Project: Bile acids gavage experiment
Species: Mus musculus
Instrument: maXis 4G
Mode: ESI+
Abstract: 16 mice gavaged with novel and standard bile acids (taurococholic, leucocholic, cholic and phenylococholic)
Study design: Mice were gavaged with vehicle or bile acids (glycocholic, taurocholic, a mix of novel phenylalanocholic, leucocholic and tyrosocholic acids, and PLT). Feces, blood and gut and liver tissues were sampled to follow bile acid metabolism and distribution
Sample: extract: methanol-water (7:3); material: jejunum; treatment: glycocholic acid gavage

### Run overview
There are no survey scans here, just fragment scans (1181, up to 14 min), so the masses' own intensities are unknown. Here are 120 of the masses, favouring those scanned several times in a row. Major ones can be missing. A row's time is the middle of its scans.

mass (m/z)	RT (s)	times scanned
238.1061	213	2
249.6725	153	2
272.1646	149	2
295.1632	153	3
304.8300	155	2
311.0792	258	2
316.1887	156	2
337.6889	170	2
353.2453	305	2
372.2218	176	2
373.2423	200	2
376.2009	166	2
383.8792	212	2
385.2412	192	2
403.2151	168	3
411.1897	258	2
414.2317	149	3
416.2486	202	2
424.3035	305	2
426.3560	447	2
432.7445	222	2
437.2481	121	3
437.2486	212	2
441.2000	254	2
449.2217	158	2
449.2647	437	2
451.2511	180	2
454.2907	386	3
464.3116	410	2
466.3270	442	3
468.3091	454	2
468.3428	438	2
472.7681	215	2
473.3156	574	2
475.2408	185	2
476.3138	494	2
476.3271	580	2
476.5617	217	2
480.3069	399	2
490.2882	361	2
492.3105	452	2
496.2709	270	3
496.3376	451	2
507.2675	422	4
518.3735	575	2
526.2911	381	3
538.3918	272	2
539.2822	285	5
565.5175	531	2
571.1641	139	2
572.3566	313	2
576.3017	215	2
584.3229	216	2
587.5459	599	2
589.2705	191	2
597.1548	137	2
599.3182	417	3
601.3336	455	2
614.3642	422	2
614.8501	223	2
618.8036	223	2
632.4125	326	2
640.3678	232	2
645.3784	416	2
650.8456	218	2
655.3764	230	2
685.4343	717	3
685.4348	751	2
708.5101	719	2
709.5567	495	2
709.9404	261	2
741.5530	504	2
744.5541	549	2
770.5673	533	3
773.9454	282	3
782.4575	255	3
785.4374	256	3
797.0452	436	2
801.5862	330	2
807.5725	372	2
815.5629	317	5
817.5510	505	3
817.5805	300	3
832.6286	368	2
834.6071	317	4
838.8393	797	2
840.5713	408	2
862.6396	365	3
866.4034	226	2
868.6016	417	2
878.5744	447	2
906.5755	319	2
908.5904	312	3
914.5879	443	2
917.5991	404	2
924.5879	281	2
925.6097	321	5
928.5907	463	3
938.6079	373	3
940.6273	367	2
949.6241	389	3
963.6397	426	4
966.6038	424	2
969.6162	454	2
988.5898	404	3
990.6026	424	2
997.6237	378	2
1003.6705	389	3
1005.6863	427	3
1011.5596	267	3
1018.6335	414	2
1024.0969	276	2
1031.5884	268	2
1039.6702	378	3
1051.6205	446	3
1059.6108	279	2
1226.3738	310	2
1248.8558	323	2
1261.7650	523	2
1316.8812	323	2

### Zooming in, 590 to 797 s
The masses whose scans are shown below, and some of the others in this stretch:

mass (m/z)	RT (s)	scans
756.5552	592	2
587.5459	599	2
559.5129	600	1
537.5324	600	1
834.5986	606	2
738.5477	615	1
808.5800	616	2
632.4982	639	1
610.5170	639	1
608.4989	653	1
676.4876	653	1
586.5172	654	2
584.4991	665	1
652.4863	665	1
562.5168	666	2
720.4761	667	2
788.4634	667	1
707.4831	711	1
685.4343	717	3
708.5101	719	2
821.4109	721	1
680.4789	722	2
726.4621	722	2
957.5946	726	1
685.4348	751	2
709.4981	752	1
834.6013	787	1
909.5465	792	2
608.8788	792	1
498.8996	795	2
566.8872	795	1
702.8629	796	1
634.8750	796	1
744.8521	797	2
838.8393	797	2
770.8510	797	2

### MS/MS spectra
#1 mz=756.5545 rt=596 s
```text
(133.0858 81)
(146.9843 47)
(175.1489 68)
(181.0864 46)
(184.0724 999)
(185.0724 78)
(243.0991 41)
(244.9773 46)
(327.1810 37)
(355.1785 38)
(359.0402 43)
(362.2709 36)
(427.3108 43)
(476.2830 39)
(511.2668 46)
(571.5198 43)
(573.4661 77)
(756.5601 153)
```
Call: Likely formula C42H78NO8P ([M+H]+, ion C42H79NO8P+). This scan alone may not settle the call.
Assigned peaks: 146.9843 = C4H4O4P+; 175.1489 = C13H19+; 181.0864 = C10H13O3+; 184.0724 = C5H15NO4P+; 243.0991 = C8H20O6P+; 571.5198 = C35H72O3P+; 756.5601 = precursor

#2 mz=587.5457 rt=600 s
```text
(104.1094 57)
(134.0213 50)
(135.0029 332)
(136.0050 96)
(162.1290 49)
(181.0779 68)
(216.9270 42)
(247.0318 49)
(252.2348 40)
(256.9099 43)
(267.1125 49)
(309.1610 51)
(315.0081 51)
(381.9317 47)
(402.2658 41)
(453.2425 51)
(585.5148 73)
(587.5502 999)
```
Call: Tentative composition C36H72N2NaO2+. Another ion of the same compound would help confirm this.

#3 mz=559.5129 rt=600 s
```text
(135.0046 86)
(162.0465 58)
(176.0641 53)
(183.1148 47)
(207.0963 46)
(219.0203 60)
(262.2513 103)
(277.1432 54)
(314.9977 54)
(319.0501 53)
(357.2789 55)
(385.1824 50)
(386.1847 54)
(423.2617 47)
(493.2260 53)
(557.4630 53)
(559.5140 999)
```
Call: Tentative composition C34H68N2NaO2+. Another ion of the same compound would help confirm this.

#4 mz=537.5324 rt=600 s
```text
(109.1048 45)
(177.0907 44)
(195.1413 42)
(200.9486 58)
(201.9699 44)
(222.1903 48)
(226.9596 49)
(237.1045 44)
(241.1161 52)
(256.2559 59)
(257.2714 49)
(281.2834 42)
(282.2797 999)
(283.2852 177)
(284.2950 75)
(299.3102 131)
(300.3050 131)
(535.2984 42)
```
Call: Likely formula C34H68N2O2 ([M+H]+, ion C34H69N2O2+). This scan alone may not settle the call.
Candidates for C34H68N2O2 [M+H]+, with the chance of each: N-[2-(hexadecanoylamino)ethyl]hexadecanamide, CCCCCCCCCCCCCCCC(=O)NCCNC(=O)CCCCCCCCCCCCCCC 0.45; something else 0.55
Assigned peaks: 281.2834 = C19H37O+; 282.2797 = C18H36NO+; 284.2950 = C18H38NO+

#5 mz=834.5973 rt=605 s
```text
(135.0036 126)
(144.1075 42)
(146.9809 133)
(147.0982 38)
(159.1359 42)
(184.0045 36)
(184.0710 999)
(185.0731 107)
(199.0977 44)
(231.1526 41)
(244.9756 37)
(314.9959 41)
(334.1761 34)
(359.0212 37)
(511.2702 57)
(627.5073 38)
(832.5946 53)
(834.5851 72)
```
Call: Tentative composition C48H85NO8P+. This scan alone may not settle the call.

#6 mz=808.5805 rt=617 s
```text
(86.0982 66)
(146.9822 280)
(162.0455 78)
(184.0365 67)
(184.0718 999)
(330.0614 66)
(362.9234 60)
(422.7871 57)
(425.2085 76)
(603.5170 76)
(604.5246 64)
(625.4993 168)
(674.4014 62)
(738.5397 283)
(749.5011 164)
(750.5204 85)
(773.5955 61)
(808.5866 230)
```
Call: [M+H]+ of PC 38:5, C46H82NO8P.
Assigned peaks: 184.0365 = C4H11NO5P+; 738.5397 = C42H77NO7P+; 808.5866 = precursor

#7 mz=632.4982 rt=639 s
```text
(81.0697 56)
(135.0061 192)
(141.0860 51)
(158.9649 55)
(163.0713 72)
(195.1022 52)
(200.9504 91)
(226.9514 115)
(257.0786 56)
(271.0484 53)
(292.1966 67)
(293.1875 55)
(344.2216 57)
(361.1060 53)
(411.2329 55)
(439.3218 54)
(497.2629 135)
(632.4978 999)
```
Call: Tentative composition C40H67NNaO3+. Another ion of the same compound would help confirm this.

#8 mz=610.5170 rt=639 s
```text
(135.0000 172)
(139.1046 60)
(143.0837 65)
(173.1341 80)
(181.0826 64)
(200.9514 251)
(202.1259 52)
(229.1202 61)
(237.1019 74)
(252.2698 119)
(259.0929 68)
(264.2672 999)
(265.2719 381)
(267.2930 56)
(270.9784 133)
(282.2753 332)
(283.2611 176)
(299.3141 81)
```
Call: Probably Cer 40:7;O2, C40H67NO3, as [M+H]+.

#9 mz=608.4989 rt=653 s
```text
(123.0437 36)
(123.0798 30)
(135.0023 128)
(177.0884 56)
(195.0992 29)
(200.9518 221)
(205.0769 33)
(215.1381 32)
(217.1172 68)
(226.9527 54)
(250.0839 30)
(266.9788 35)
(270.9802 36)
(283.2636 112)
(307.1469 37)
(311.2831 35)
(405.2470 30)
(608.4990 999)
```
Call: Composition C38H67NNaO3+; not identified further. Another ion of the same compound would help confirm this.

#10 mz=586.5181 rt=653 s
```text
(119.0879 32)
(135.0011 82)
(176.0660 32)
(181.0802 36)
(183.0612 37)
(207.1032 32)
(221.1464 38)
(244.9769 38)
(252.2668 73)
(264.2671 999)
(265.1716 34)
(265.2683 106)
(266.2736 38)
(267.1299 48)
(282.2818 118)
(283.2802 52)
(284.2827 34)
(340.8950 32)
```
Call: Probably Cer 38:5;O2, C38H67NO3, as [M+H]+. This scan alone may not settle the call.
Assigned peaks: 264.2671 = C18H34N+

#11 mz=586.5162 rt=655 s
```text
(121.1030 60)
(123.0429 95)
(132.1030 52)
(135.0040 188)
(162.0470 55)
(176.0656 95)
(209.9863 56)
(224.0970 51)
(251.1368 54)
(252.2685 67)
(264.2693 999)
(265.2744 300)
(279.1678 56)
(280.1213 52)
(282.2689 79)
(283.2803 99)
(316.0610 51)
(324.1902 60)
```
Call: [M+H]+ of Cer 38:5;O2, C38H67NO3.
Assigned peaks: 252.2685 = C17H34N+; 264.2693 = C18H34N+

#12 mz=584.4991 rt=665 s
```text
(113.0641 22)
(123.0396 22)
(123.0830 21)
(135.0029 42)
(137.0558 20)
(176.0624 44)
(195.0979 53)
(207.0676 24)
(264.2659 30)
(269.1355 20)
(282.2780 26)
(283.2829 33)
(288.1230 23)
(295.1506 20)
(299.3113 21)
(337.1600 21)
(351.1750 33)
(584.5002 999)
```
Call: Composition C36H67NNaO3+; not identified further. Another ion of the same compound would help confirm this.

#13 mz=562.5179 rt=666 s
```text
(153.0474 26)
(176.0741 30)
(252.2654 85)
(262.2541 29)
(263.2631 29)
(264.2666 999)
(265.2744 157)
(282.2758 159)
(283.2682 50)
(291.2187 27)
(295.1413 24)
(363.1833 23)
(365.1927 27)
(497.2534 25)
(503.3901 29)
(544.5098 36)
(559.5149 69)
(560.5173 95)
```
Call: Tentative composition C36H68NO3+. The call may need more than this one scan.

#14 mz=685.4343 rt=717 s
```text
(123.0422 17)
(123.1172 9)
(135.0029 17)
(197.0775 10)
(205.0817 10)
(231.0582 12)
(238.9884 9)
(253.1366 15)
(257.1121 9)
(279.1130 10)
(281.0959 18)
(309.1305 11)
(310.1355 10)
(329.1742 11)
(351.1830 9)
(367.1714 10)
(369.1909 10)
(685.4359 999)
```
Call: Tentative composition C42H63NaO4P+. Another ion of the same compound would help confirm this.

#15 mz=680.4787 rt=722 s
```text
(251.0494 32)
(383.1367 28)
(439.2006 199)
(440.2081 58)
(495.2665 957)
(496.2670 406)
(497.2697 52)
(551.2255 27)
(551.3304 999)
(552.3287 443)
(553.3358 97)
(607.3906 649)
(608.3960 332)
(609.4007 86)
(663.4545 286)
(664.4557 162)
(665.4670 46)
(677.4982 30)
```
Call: Likely Tris(2,4-di-tert-butylphenyl)phosphate, CC(C)(C)c1ccc(OP(=O)(Oc2ccc(C(C)(C)C)cc2C(C)(C)C)Oc2ccc(C(C)(C)C)cc2C(C)(C)C)c(C(C)(C)C)c1 (C42H63O4P, [M+NH4]+).
Candidates for C42H63O4P [M+NH4]+, with the chance of each: Tris(2,4-di-tert-butylphenyl)phosphate, CC(C)(C)c1ccc(OP(=O)(Oc2ccc(C(C)(C)C)cc2C(C)(C)C)Oc2ccc(C(C)(C)C)cc2C(C)(C)C)c(C(C)(C)C)c1 0.80; something else 0.20
Assigned peaks: 439.2006 = C26H32O4P+; 495.2665 = C30H40O4P+; 551.3304 = C34H48O4P+; 607.3906 = C38H56O4P+; 608.3960 = C38H57O4P+•; 663.4545 = C42H64O4P+

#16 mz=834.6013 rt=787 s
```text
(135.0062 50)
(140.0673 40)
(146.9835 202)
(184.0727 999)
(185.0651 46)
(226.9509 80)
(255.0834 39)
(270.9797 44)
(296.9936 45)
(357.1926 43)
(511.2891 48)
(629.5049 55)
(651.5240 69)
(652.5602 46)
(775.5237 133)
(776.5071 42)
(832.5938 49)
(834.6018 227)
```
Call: Tentative composition C48H85NO8P+. Likely class: Glycerophospholipids.
Assigned peaks: 146.9835 = C4H4O4P+; 184.0727 = C5H15NO4P+; 629.5049 = C40H70O3P+; 775.5237 = C45H76O8P+; 834.6018 = precursor

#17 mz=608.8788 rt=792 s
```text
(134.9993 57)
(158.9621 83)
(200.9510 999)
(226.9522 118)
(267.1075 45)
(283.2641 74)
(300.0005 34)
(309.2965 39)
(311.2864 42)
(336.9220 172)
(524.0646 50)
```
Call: Reads as inorganic or metal-containing ion.

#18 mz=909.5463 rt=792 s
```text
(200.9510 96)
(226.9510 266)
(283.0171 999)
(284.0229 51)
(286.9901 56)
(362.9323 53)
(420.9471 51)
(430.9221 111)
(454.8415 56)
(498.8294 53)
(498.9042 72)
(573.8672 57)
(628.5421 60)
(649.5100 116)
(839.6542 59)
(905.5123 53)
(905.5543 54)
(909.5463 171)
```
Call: Tentative composition C47H83NaO13P+.

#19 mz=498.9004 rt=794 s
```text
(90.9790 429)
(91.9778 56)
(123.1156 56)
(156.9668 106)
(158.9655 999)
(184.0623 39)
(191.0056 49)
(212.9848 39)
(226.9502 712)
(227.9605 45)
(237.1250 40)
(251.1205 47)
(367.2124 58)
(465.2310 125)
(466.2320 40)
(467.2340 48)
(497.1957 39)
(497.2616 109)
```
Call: Reads as salt cluster ion.

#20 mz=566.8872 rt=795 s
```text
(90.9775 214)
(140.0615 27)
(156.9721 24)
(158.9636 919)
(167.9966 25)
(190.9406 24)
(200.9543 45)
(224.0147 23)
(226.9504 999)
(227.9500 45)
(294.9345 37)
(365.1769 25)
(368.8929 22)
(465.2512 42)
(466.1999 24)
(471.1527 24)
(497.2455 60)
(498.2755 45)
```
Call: Reads as salt cluster ion.

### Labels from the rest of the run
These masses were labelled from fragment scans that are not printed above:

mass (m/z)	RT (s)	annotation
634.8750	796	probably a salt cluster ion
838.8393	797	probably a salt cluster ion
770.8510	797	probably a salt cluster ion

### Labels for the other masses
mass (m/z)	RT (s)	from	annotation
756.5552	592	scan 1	probably C42H78NO8P [M+H]+
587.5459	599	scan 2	tentatively C36H72N2NaO2+
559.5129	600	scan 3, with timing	probably [M+Na]+ of the molecule that gives 537.5324 (C34H68N2O2)
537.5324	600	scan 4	probably C34H68N2O2 [M+H]+
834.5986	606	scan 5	tentatively C48H85NO8P+
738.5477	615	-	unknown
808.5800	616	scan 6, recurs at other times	PC 38:5, C46H82NO8P [M+H]+ (perhaps background, or a peak's tail)
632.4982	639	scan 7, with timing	probably [M+Na]+ of the molecule that gives 610.5170 (likely Cer 40:7;O2)
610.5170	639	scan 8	likely Cer 40:7;O2, C40H67NO3 [M+H]+
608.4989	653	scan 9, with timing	probably [M+Na]+ of the molecule that gives 586.5172 (likely Cer 38:5;O2)
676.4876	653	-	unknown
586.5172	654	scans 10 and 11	likely Cer 38:5;O2, C38H67NO3 [M+H]+
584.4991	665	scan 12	probably C36H67NNaO3+
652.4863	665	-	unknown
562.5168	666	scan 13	tentatively C36H68NO3+
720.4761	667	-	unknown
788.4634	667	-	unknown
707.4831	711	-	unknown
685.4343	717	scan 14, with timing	probably [M+Na]+ of the molecule that gives 680.4789 (likely Tris(2,4-di-tert-butylphenyl)phosphate), usually a lab contaminant
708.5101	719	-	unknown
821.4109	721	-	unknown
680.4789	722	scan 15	likely Tris(2,4-di-tert-butylphenyl)phosphate, C42H63O4P [M+NH4]+, usually a lab contaminant
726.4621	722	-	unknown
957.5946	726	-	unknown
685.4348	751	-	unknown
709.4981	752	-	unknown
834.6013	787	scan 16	tentatively C48H85NO8P+
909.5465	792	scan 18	tentatively C47H83NaO13P+
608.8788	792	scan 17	probably an inorganic or metal-containing ion
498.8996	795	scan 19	probably a salt cluster ion
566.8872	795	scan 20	probably a salt cluster ion
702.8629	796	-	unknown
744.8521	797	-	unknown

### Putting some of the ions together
- At 600 s, 2 masses probably come from one molecule, C34H68N2O2: 537.5324 [M+H]+ and 559.5129 [M+Na]+.
- At 639 s, 2 masses probably come from one molecule, likely Cer 40:7;O2 (C40H67NO3): 610.5170 [M+H]+ and 632.4982 [M+Na]+.
- At 654 s, 2 masses probably come from one molecule, likely Cer 38:5;O2 (C38H67NO3): 586.5172 [M+H]+ and 608.4989 [M+Na]+.
- At 722 s, 2 masses probably come from one molecule, likely Tris(2,4-di-tert-butylphenyl)phosphate (C42H63O4P), usually a lab contaminant: 680.4789 [M+NH4]+ and 685.4343 [M+Na]+.